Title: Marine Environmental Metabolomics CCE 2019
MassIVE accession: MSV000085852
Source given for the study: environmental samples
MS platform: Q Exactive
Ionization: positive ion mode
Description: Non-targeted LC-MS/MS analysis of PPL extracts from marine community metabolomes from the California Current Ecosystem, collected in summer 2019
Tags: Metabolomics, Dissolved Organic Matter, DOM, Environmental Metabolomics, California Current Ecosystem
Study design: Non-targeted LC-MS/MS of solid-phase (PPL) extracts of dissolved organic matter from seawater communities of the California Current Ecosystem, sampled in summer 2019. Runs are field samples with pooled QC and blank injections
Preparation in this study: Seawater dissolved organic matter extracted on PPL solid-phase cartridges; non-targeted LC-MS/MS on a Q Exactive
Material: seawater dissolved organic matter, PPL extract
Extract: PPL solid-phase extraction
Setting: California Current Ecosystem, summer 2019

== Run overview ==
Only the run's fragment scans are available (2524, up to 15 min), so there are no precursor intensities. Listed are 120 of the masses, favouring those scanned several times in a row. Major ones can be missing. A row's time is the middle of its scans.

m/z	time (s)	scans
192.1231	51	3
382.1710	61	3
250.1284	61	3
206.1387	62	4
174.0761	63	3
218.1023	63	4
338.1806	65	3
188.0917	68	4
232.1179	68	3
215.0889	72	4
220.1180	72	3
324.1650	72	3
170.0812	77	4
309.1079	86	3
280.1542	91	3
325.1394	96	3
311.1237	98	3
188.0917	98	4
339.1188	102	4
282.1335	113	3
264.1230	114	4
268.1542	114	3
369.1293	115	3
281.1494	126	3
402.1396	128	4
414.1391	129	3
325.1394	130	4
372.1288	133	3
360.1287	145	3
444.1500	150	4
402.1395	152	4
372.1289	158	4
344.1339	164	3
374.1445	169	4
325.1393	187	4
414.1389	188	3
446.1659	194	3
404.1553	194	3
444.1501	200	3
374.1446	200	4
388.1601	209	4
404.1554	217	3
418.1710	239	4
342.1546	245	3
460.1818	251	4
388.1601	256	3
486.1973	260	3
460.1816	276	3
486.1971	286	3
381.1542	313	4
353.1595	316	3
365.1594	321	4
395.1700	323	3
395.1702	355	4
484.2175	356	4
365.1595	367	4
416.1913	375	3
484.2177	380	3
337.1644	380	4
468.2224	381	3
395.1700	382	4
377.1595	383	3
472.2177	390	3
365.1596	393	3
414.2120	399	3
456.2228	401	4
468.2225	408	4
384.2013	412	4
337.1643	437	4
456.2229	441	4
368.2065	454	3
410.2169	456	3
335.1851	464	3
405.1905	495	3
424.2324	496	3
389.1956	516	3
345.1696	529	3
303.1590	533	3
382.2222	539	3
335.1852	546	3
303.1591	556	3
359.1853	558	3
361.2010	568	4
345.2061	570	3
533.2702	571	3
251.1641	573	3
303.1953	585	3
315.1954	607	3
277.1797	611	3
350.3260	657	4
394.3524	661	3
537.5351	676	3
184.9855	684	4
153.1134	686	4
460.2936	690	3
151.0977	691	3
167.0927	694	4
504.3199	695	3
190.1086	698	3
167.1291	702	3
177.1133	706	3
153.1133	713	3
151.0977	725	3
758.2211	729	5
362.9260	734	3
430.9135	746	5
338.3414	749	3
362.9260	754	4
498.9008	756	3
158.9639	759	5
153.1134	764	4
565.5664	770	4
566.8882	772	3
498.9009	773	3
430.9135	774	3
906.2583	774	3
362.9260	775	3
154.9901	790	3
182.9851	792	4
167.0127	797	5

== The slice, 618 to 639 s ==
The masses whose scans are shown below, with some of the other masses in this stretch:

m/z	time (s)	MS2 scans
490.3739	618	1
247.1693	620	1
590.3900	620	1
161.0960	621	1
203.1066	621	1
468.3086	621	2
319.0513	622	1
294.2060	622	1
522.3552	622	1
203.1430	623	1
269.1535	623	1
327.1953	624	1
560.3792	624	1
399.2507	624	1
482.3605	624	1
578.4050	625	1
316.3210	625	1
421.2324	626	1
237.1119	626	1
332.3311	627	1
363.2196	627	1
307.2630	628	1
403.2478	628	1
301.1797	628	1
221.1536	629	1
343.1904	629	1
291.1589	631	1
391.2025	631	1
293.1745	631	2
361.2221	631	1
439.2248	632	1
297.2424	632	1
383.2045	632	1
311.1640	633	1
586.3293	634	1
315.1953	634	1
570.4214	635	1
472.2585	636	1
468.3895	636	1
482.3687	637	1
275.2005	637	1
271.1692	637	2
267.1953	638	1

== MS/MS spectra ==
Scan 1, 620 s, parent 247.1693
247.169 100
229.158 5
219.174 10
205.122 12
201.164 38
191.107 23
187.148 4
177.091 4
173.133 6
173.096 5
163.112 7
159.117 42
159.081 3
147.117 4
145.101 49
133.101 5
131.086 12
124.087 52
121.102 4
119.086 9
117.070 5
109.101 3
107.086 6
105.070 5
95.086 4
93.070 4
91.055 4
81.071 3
Composition C16H23O2+; not identified further.
Annotated peaks: m/z 81.071 C6H9+ loss of C10H14O2; m/z 91.055 C7H7+ loss of C9H16O2; m/z 93.070 C7H9+ loss of C9H14O2; m/z 95.086 C7H11+ loss of C9H12O2; m/z 105.070 C8H9+ loss of C8H14O2; m/z 107.086 C8H11+ loss of C8H12O2; m/z 109.101 C8H13+ loss of C8H10O2; m/z 117.070 C9H9+ loss of C7H14O2; m/z 119.086 C9H11+ loss of C7H12O2; m/z 121.102 C9H13+ loss of C7H10O2; m/z 131.086 C10H11+ loss of C6H12O2; m/z 133.101 C10H13+ loss of C6H10O2; m/z 147.117 C11H15+ loss of C5H8O2; m/z 159.081 C11H11O+ loss of C5H12O; m/z 159.117 C12H15+ loss of C4H8O2; m/z 163.112 C11H15O+ loss of C5H8O; m/z 173.133 C13H17+ loss of C3H6O2; m/z 177.091 C11H13O2+ loss of C5H10; m/z 187.148 C14H19+ loss of C2H4O2; m/z 191.107 C12H15O2+ loss of C4H8; m/z 201.164 C15H21+ loss of CH2O2; m/z 205.122 C13H17O2+ loss of C3H6; m/z 219.174 C15H23O+ loss of CO; m/z 247.169 C16H23O2+ precursor

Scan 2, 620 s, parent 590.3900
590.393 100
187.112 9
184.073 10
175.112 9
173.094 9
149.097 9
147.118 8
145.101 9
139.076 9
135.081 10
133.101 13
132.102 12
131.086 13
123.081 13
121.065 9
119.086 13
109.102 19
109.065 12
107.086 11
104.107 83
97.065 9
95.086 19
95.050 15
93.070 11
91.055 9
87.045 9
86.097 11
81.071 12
Candidate ion formulas, none certain: C30H56NO10+, score 0.81. If C30H56NO10+: peaks explained: 187.112 C13H15O+, 175.112 C12H15O+, 149.097 C10H13O+, 147.118 C11H15+, 139.076 C8H11O2+, 135.081 C9H11O+, 133.101 C10H13+, 131.086 C10H11+, 123.081 C8H11O+, 121.065 C8H9O+, 119.086 C9H11+, 109.102 C8H13+, 109.065 C7H9O+, 107.086 C8H11+, 97.065 C6H9O+, 95.086 C7H11+, 95.050 C6H7O+, 93.070 C7H9+, 91.055 C7H7+, 87.045 C4H7O2+, 81.071 C6H9+.

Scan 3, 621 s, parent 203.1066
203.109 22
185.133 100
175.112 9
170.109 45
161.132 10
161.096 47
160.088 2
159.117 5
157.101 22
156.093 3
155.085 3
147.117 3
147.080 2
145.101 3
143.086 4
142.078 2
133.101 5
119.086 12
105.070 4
Composition C13H15O2+; not identified further.

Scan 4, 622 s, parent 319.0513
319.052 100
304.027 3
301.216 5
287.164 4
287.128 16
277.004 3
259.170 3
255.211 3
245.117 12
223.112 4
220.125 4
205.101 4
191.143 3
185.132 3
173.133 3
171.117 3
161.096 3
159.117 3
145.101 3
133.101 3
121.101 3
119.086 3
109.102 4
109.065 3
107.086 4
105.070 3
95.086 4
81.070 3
By mass alone: 109.102 C8H13+, 109.065 C7H9O+, 107.086 C8H11+, 105.070 C8H9+, 95.086 C7H11+, 81.070 C6H9+.

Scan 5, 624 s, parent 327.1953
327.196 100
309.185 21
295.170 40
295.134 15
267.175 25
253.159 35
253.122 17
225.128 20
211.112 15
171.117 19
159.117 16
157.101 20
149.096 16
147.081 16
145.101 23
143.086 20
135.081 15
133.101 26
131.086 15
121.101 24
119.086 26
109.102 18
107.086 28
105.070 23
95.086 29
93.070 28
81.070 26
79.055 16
Composition C21H27O3+; not identified further.
Annotated peaks: m/z 79.055 C6H7+; m/z 81.070 C6H9+; m/z 93.070 C7H9+; m/z 95.086 C7H11+; m/z 105.070 C8H9+; m/z 107.086 C8H11+; m/z 109.102 C8H13+; m/z 119.086 C9H11+; m/z 121.101 C9H13+; m/z 131.086 C10H11+ loss of C11H16O3; m/z 133.101 C10H13+ loss of C11H14O3; m/z 135.081 C9H11O+ loss of C12H16O2; m/z 143.086 C11H11+ loss of C10H16O3; m/z 147.081 C10H11O+ loss of C11H16O2; m/z 149.096 C10H13O+ loss of C11H14O2; m/z 159.117 C12H15+ loss of C9H12O3; m/z 171.117 C13H15+ loss of C8H12O3; m/z 211.112 C15H15O+ loss of C6H12O2; m/z 225.128 C16H17O+ loss of C5H10O2; m/z 253.159 C18H21O+ loss of C3H6O2; m/z 267.175 C19H23O+ loss of C2H4O2; m/z 295.170 C20H23O2+ loss of CH4O; m/z 309.185 C21H25O2+ loss of H2O; m/z 327.196 C21H27O3+ precursor

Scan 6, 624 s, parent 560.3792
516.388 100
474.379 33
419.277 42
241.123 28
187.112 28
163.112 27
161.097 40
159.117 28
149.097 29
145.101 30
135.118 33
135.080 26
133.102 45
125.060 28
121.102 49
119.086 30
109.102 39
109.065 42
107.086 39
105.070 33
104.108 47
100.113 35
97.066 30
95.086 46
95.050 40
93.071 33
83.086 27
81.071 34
Ion formula probably C29H54NO9+.
Annotated peaks: m/z 81.071 C6H9+; m/z 83.086 C6H11+; m/z 93.071 C7H9+; m/z 95.050 C6H7O+; m/z 95.086 C7H11+; m/z 97.066 C6H9O+; m/z 100.113 C6H14N+; m/z 104.108 C5H14NO+; m/z 105.070 C8H9+; m/z 107.086 C8H11+; m/z 109.065 C7H9O+; m/z 109.102 C8H13+; m/z 119.086 C9H11+; m/z 121.102 C9H13+; m/z 125.060 C7H9O2+; m/z 133.102 C10H13+; m/z 135.080 C9H11O+; m/z 135.118 C10H15+; m/z 149.097 C10H13O+; m/z 159.117 C12H15+; m/z 161.097 C11H13O+; m/z 163.112 C11H15O+; m/z 187.112 C13H15O+; m/z 241.123 C16H17O2+; m/z 474.379 C26H52NO6+ loss of C3H2O3

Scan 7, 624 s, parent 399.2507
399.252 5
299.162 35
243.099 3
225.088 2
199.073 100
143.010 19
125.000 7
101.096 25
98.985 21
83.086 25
Putatively Tri(butoxyethyl)phosphate (C18H39O7P, [M+H]+): CCCCOCCOP(=O)(OCCOCCCC)OCCOCCCC.
Annotated peaks: m/z 83.086 C6H11+; m/z 98.985 H4O4P+; m/z 101.096 C6H13O+; m/z 125.000 C2H6O4P+; m/z 143.010 C2H8O5P+; m/z 199.073 C6H16O5P+; m/z 225.088 C8H18O5P+ loss of C10H22O2; m/z 243.099 C8H20O6P+ loss of C10H20O; m/z 399.252 C18H40O7P+ precursor

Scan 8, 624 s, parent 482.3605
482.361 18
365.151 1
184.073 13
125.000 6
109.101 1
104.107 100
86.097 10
Likely the lipid LPC O-16:0 (C24H52NO6P, [M+H]+).
Annotated peaks: m/z 86.097 C5H12N+; m/z 104.107 C5H14NO+; m/z 125.000 C2H6O4P+; m/z 184.073 C5H15NO4P+; m/z 482.361 C24H53NO6P+ precursor

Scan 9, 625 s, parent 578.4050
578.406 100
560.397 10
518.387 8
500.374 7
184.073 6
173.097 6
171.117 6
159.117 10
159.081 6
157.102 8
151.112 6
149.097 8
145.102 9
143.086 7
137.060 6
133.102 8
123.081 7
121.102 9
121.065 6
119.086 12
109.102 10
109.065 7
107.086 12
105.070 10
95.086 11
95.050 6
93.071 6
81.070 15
The ion is best explained as C33H56NO7+.
Annotated peaks: m/z 81.070 C6H9+; m/z 93.071 C7H9+; m/z 95.050 C6H7O+; m/z 95.086 C7H11+; m/z 105.070 C8H9+; m/z 107.086 C8H11+; m/z 109.065 C7H9O+; m/z 109.102 C8H13+; m/z 119.086 C9H11+; m/z 121.065 C8H9O+; m/z 121.102 C9H13+; m/z 123.081 C8H11O+; m/z 133.102 C10H13+; m/z 137.060 C8H9O2+; m/z 143.086 C11H11+; m/z 149.097 C10H13O+; m/z 151.112 C10H15O+; m/z 159.081 C11H11O+; m/z 159.117 C12H15+; m/z 171.117 C13H15+; m/z 500.374 C31H50NO4+ loss of C2H6O3; m/z 518.387 C31H52NO5+ loss of C2H4O2; m/z 560.397 C33H54NO6+ loss of H2O; m/z 578.406 C33H56NO7+ precursor

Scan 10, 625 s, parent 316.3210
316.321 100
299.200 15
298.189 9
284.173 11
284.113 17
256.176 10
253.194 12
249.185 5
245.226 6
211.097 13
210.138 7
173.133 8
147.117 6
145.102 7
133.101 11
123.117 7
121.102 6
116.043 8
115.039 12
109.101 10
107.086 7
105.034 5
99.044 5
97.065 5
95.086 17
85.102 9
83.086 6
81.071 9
Ion formula probably C19H42NO2+.

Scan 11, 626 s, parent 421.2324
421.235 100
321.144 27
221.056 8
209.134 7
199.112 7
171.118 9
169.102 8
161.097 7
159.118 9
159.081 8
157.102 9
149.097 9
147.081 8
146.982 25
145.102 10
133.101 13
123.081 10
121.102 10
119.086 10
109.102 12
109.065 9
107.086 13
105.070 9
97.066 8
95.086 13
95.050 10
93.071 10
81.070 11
Elutes with scan 7, and the two masses fit one molecule, C18H39O7P, as [M+H]+ there and [M+Na]+ here. The ion is then C18H39NaO7P+.
Annotated peaks: m/z 81.070 C6H9+; m/z 93.071 C7H9+; m/z 95.050 C6H7O+; m/z 95.086 C7H11+; m/z 97.066 C6H9O+; m/z 105.070 C8H9+; m/z 107.086 C8H11+; m/z 109.065 C7H9O+; m/z 109.102 C8H13+; m/z 119.086 C9H11+; m/z 121.102 C9H13+; m/z 123.081 C8H11O+; m/z 133.101 C10H13+; m/z 146.982 C2H5NaO4P+; m/z 147.081 C10H11O+; m/z 149.097 C10H13O+; m/z 159.081 C11H11O+; m/z 159.118 C12H15+; m/z 161.097 C11H13O+; m/z 169.102 C13H13+; m/z 171.118 C13H15+; m/z 199.112 C14H15O+; m/z 209.134 C16H17+; m/z 221.056 C6H15NaO5P+; m/z 321.144 C12H27NaO6P+ loss of C6H12O; m/z 421.235 C18H39NaO7P+ precursor
Candidates for C18H39O7P [M+Na]+, with the chance of each: Tri(butoxyethyl)phosphate, CCCCOCCOP(=O)(OCCOCCCC)OCCOCCCC, p=0.12; tris[2-(2-methylpropoxy)ethyl] phosphate, CC(C)COCCOP(=O)(OCCOCC(C)C)OCCOCC(C)C, p=0.03; not listed, p=0.85

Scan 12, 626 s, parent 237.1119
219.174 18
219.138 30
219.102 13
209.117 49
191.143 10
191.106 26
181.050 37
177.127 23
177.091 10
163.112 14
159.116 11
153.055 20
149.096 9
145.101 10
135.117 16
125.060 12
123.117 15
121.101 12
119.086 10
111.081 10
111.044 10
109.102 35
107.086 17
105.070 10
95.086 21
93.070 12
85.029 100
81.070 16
Likely formula C13H16O4 ([M+H]+, ion C13H17O4+).
Annotated peaks: m/z 81.070 C6H9+ loss of C7H8O4; m/z 85.029 C4H5O2+ loss of C9H12O2; m/z 93.070 C7H9+ loss of C6H8O4; m/z 95.086 C7H11+ loss of C6H6O4; m/z 105.070 C8H9+ loss of C5H8O4; m/z 107.086 C8H11+ loss of C5H6O4; m/z 109.102 C8H13+ loss of C5H4O4; m/z 111.044 C6H7O2+ loss of C7H10O2; m/z 111.081 C7H11O+ loss of C6H6O3; m/z 119.086 C9H11+ loss of C4H6O4; m/z 121.101 C9H13+ loss of C4H4O4; m/z 123.117 C9H15+ loss of C4H2O4; m/z 125.060 C7H9O2+ loss of C6H8O2; m/z 135.117 C10H15+ loss of C3H2O4; m/z 149.096 C10H13O+ loss of C3H4O3; m/z 153.055 C8H9O3+ loss of C5H8O; m/z 163.112 C11H15O+ loss of C2H2O3; m/z 177.091 C11H13O2+ loss of C2H4O2; m/z 181.050 C9H9O4+ loss of C4H8; m/z 219.102 C13H15O3+ loss of H2O

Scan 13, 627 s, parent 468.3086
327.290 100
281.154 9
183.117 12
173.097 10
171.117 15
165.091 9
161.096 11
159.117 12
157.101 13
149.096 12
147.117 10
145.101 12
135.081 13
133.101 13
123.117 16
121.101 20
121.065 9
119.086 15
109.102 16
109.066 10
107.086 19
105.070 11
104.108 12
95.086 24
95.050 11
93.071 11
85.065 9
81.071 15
Ion formula probably C22H47NO7P+.
Annotated peaks: m/z 81.071 C6H9+; m/z 85.065 C5H9O+; m/z 93.071 C7H9+; m/z 95.050 C6H7O+; m/z 95.086 C7H11+; m/z 104.108 C5H14NO+; m/z 105.070 C8H9+; m/z 107.086 C8H11+; m/z 109.066 C7H9O+; m/z 109.102 C8H13+; m/z 119.086 C9H11+; m/z 121.065 C8H9O+; m/z 121.101 C9H13+; m/z 123.117 C9H15+; m/z 133.101 C10H13+; m/z 135.081 C9H11O+; m/z 147.117 C11H15+; m/z 149.096 C10H13O+; m/z 159.117 C12H15+; m/z 161.096 C11H13O+; m/z 165.091 C10H13O2+; m/z 171.117 C13H15+; m/z 183.117 C14H15+; m/z 327.290 C20H39O3+ loss of C2H8NO4P

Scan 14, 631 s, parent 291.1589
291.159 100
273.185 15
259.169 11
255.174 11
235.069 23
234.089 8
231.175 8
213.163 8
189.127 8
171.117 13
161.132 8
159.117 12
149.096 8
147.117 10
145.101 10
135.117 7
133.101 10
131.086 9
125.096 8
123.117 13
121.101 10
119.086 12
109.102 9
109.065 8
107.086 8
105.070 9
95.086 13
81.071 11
Likely formula C17H22O4 ([M+H]+, ion C17H23O4+).
Annotated peaks: m/z 81.071 C6H9+; m/z 95.086 C7H11+ loss of C10H12O4; m/z 105.070 C8H9+ loss of C9H14O4; m/z 107.086 C8H11+ loss of C9H12O4; m/z 109.065 C7H9O+ loss of C10H14O3; m/z 109.102 C8H13+ loss of C9H10O4; m/z 119.086 C9H11+ loss of C8H12O4; m/z 121.101 C9H13+ loss of C8H10O4; m/z 123.117 C9H15+ loss of C8H8O4; m/z 125.096 C8H13O+ loss of C9H10O3; m/z 131.086 C10H11+ loss of C7H12O4; m/z 133.101 C10H13+ loss of C7H10O4; m/z 135.117 C10H15+ loss of C7H8O4; m/z 147.117 C11H15+ loss of C6H8O4; m/z 149.096 C10H13O+ loss of C7H10O3; m/z 159.117 C12H15+ loss of C5H8O4; m/z 161.132 C12H17+ loss of C5H6O4; m/z 171.117 C13H15+ loss of C4H8O4; m/z 189.127 C13H17O+ loss of C4H6O3; m/z 213.163 C16H21+ loss of CH2O4; m/z 234.089 C13H14O4+•; m/z 291.159 C17H23O4+ precursor

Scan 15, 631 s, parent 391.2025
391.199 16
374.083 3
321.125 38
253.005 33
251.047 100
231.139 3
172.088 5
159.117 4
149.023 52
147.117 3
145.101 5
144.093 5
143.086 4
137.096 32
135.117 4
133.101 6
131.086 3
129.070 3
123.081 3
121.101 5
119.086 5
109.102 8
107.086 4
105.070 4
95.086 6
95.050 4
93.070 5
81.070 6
Likely formula C22H31O4P ([M+H]+, ion C22H32O4P+). Likely class: Organic phosphoric acids and derivatives.
Annotated peaks: m/z 81.070 C6H9+; m/z 93.070 C7H9+; m/z 95.050 C6H7O+; m/z 95.086 C7H11+; m/z 109.102 C8H13+; m/z 119.086 C9H11+; m/z 121.101 C9H13+; m/z 133.101 C10H13+; m/z 137.096 C9H13O+; m/z 143.086 C11H11+; m/z 159.117 C12H15+; m/z 251.047 C12H12O4P+ loss of C10H20; m/z 321.125 C17H22O4P+ loss of C5H10
Candidates for C22H31O4P [M+H]+, with the chance of each: bis[4-(2-methylbutan-2-yl)phenyl] hydrogen phosphate, CCC(C)(C)c1ccc(OP(=O)(O)Oc2ccc(C(C)(C)CC)cc2)cc1, p=0.11; not listed, p=0.89

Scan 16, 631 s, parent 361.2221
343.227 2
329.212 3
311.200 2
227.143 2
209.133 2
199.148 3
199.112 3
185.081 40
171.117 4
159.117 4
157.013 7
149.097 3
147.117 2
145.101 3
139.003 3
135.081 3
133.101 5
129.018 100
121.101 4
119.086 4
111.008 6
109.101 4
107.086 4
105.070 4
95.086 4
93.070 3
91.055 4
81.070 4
Tributyl citrate, CCCCOC(=O)CC(O)(CC(=O)OCCCC)C(=O)OCCCC or a close isomer (C18H32O7, [M+H]+). Likely class: Carboxylic acids and derivatives.
Annotated peaks: m/z 81.070 C6H9+; m/z 91.055 C7H7+; m/z 109.101 C8H13+; m/z 111.008 C5H3O3+; m/z 121.101 C9H13+; m/z 129.018 C5H5O4+; m/z 133.101 C10H13+; m/z 157.013 C6H5O5+; m/z 185.081 C9H13O4+ loss of C9H20O3
Candidates for C18H32O7 [M+H]+, with the chance of each: Tributyl citrate, CCCCOC(=O)CC(O)(CC(=O)OCCCC)C(=O)OCCCC, p=0.28; tris(2-methylpropyl) 2-hydroxypropane-1,2,3-tricarboxylate, CC(C)COC(=O)CC(O)(CC(=O)OCC(C)C)C(=O)OCC(C)C, p=0.04; not listed, p=0.68

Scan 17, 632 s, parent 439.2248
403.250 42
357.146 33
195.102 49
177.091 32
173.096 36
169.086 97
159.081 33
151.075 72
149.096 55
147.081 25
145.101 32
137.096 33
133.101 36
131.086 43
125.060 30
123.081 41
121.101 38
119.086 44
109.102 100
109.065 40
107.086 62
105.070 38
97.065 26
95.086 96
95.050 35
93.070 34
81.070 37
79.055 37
Losses from the precursor: HCl to 403.250. By mass alone: 149.096 C10H13O+, 137.096 C9H13O+, 133.101 C10H13+, 131.086 C10H11+, 125.060 C7H9O2+, 123.081 C8H11O+, 121.101 C9H13+, 119.086 C9H11+, 109.102 C8H13+, 109.065 C7H9O+, 107.086 C8H11+, 105.070 C8H9+, 97.065 C6H9O+, 95.086 C7H11+, 95.050 C6H7O+, 93.070 C7H9+, 81.070 C6H9+, 79.055 C6H7+. Candidate ion formulas, none certain: C23H36O6P+, score 0.21.

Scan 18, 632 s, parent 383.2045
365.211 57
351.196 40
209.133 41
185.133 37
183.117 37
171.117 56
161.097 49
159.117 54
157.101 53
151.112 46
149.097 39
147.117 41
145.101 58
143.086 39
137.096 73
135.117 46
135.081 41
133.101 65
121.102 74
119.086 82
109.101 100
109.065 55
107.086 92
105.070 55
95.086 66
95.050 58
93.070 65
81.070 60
Comes out with scan 16, and the two masses fit one molecule, C18H32O7, as [M+H]+ there and [M+Na]+ here. [M+Na]+ of C18H32O7; a weak lead is Tributyl citrate, CCCCOC(=O)CC(O)(CC(=O)OCCCC)C(=O)OCCCC or something close to it. This ion alone may not settle the call.
Annotated peaks: m/z 81.070 C6H9+; m/z 93.070 C7H9+; m/z 95.050 C6H7O+; m/z 95.086 C7H11+; m/z 105.070 C8H9+; m/z 107.086 C8H11+; m/z 109.065 C7H9O+; m/z 109.101 C8H13+; m/z 119.086 C9H11+; m/z 121.102 C9H13+; m/z 133.101 C10H13+; m/z 135.081 C9H11O+; m/z 135.117 C10H15+; m/z 137.096 C9H13O+; m/z 143.086 C11H11+; m/z 147.117 C11H15+; m/z 149.097 C10H13O+; m/z 151.112 C10H15O+; m/z 159.117 C12H15+; m/z 161.097 C11H13O+; m/z 171.117 C13H15+; m/z 183.117 C14H15+; m/z 185.133 C14H17+; m/z 209.133 C16H17+

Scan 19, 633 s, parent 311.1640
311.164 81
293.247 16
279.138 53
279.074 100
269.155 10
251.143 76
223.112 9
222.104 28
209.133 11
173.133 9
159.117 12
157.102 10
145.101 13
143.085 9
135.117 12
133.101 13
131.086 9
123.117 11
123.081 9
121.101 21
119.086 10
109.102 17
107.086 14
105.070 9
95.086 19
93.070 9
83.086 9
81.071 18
Composition C20H23O3+; not identified further.
Annotated peaks: m/z 81.071 C6H9+; m/z 83.086 C6H11+; m/z 93.070 C7H9+; m/z 95.086 C7H11+; m/z 105.070 C8H9+; m/z 107.086 C8H11+; m/z 109.102 C8H13+; m/z 119.086 C9H11+ loss of C11H12O3; m/z 121.101 C9H13+ loss of C11H10O3; m/z 123.081 C8H11O+ loss of C12H12O2; m/z 123.117 C9H15+ loss of C11H8O3; m/z 131.086 C10H11+ loss of C10H12O3; m/z 133.101 C10H13+ loss of C10H10O3; m/z 135.117 C10H15+ loss of C10H8O3; m/z 143.085 C11H11+ loss of C9H12O3; m/z 159.117 C12H15+ loss of C8H8O3; m/z 173.133 C13H17+ loss of C7H6O3; m/z 209.133 C16H17+ loss of C4H6O3; m/z 222.104 C16H14O+•; m/z 223.112 C16H15O+ loss of C4H8O2; m/z 251.143 C18H19O+ loss of C2H4O2; m/z 269.155 C18H21O2+ loss of C2H2O; m/z 279.138 C19H19O2+ loss of CH4O; m/z 311.164 C20H23O3+ precursor

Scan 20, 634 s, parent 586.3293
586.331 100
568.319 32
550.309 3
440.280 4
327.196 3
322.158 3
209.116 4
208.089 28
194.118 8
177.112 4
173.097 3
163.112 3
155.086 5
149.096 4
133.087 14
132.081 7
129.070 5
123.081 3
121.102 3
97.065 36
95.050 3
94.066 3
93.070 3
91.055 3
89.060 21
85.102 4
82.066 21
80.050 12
By mass alone: 163.112 C11H15O+, 155.086 C12H11+, 132.081 C9H10N+, 129.070 C10H9+, 123.081 C8H11O+, 121.102 C9H13+, 97.065 C6H9O+, 95.050 C6H7O+, 94.066 C6H8N+, 93.070 C7H9+, 91.055 C7H7+, 89.060 C4H9O2+, 85.102 C6H13+, 82.066 C5H8N+, 80.050 C5H6N+. Often a marker: 89.060 (polyethylene glycol unit); isomers are possible.

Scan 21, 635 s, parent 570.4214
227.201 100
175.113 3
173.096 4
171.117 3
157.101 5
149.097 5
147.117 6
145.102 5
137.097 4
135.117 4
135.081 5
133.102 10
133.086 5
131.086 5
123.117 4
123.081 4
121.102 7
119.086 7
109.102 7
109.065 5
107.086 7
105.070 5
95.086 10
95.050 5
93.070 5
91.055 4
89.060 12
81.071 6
Likely formula C28H56O10 ([M+NH4]+, ion C28H60NO10+).
Annotated peaks: m/z 81.071 C6H9+; m/z 89.060 C4H9O2+; m/z 91.055 C7H7+; m/z 93.070 C7H9+; m/z 95.050 C6H7O+; m/z 95.086 C7H11+; m/z 105.070 C8H9+; m/z 107.086 C8H11+; m/z 109.065 C7H9O+; m/z 109.102 C8H13+; m/z 119.086 C9H11+; m/z 121.102 C9H13+; m/z 123.117 C9H15+; m/z 131.086 C10H11+; m/z 133.086 C6H13O3+; m/z 133.102 C10H13+; m/z 135.081 C9H11O+; m/z 147.117 C11H15+; m/z 149.097 C10H13O+; m/z 227.201 C14H27O2+
Candidates for C28H56O10 [M+NH4]+, with the chance of each: CCCCCCCCCCCC(=O)OCCOCCOCCOCCOCCOCCOCCOCCO, p=0.49; not listed, p=0.51

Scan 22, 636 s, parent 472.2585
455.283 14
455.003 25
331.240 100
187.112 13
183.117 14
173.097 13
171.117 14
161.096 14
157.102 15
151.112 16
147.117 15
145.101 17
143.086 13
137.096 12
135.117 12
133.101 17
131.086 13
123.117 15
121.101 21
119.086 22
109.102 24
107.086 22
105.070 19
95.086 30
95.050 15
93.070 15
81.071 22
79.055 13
Losses from the precursor: C2H8NO4P to 331.240. By mass alone: 151.112 C10H15O+, 147.117 C11H15+, 143.086 C11H11+, 137.096 C9H13O+, 135.117 C10H15+, 133.101 C10H13+, 131.086 C10H11+, 123.117 C9H15+, 121.101 C9H13+, 119.086 C9H11+, 109.102 C8H13+, 107.086 C8H11+, 105.070 C8H9+, 95.086 C7H11+, 95.050 C6H7O+, 93.070 C7H9+, 81.071 C6H9+, 79.055 C6H7+. Candidate ion formulas, none certain: C20H44NO7P2+, score 0.39.

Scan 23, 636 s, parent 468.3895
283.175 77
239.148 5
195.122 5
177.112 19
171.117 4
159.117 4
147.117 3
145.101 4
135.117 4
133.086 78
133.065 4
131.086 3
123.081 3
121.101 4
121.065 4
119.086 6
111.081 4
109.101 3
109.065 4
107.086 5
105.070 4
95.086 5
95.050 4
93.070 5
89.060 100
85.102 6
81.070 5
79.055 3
Likely formula C24H50O7 ([M+NH4]+, ion C24H54NO7+).
Annotated peaks: m/z 81.070 C6H9+; m/z 85.102 C6H13+; m/z 93.070 C7H9+; m/z 95.086 C7H11+; m/z 107.086 C8H11+; m/z 119.086 C9H11+; m/z 121.101 C9H13+; m/z 171.117 C13H15+; m/z 283.175 C12H27O7+ loss of C12H27N
Candidates for C24H50O7 [M+NH4]+, with the chance of each: Hexaethylene glycol monododecyl ether, CCCCCCCCCCCCOCCOCCOCCOCCOCCOCCO, p=0.38; CCCCCCCCCCC(C)OCCOCCOCCOCCOCCOCCO (in silico), p=0.05; not listed, p=0.57

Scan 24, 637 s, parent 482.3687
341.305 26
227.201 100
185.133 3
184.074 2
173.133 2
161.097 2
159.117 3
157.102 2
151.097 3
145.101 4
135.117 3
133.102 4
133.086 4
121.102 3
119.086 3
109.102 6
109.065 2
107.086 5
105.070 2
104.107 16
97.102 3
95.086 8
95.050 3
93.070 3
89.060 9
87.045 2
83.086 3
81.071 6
[M+NH4]+ of C24H48O8; a weak lead is CCCCCCCCCCCC(=O)OCCOCCOCCOCCOCCOCCO or something close to it.
Annotated peaks: m/z 81.071 C6H9+; m/z 89.060 C4H9O2+; m/z 95.086 C7H11+; m/z 107.086 C8H11+; m/z 109.102 C8H13+; m/z 133.102 C10H13+; m/z 227.201 C14H27O2+; m/z 341.305 C21H41O3+

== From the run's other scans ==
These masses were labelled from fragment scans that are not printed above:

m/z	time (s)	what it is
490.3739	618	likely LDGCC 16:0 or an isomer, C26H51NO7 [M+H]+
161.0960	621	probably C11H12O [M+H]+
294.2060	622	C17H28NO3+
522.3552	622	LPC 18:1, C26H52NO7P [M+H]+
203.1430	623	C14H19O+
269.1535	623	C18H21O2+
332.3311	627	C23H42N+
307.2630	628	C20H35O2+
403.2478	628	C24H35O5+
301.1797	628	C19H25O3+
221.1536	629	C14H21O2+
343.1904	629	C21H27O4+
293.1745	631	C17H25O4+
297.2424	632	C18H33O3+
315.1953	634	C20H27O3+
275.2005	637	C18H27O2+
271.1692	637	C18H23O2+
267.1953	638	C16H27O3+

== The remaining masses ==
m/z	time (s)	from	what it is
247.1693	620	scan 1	C16H23O2+
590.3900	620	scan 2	unlabelled
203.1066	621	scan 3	probably C13H15O2+
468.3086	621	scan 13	tentatively C22H47NO7P+
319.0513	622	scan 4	unlabelled
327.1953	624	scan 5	C21H27O3+
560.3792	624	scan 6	tentatively C29H54NO9+
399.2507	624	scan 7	putatively Tri(butoxyethyl)phosphate, C18H39O7P [M+H]+, usually a lab contaminant
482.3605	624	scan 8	likely LPC O-16:0, C24H52NO6P [M+H]+
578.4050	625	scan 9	C33H56NO7+
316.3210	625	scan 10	tentatively C19H42NO2+
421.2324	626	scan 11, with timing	probably [M+Na]+ of the molecule that gives 399.2507 (putatively Tri(butoxyethyl)phosphate), usually a lab contaminant
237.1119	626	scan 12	probably C13H16O4 [M+H]+
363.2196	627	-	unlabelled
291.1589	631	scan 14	probably C17H22O4 [M+H]+
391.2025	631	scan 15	probably C22H31O4P [M+H]+
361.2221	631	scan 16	Tributyl citrate or an isomer, C18H32O7 [M+H]+, usually a lab contaminant
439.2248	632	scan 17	unlabelled
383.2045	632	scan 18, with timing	probably [M+Na]+ of the molecule that gives 361.2221 (Tributyl citrate or an isomer), usually a lab contaminant
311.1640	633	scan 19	C20H23O3+
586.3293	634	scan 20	unlabelled
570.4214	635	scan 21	probably C28H56O10 [M+NH4]+
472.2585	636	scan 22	unlabelled
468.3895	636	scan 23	probably C24H50O7 [M+NH4]+, in a PEG-type series, so probably a contaminant
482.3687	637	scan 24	tentatively CCCCCCCCCCCC(=O)OCCOCCOCCOCCOCCOCCO or an isomer, C24H48O8 [M+NH4]+, usually a lab contaminant

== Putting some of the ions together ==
- At 624 s, 2 masses probably come from one molecule, putatively Tri(butoxyethyl)phosphate (C18H39O7P), usually a lab contaminant: 399.2507 [M+H]+ and 421.2324 [M+Na]+.
- At 631 s, 2 masses probably come from one molecule, Tributyl citrate or an isomer (C18H32O7), usually a lab contaminant: 361.2221 [M+H]+ and 383.2045 [M+Na]+.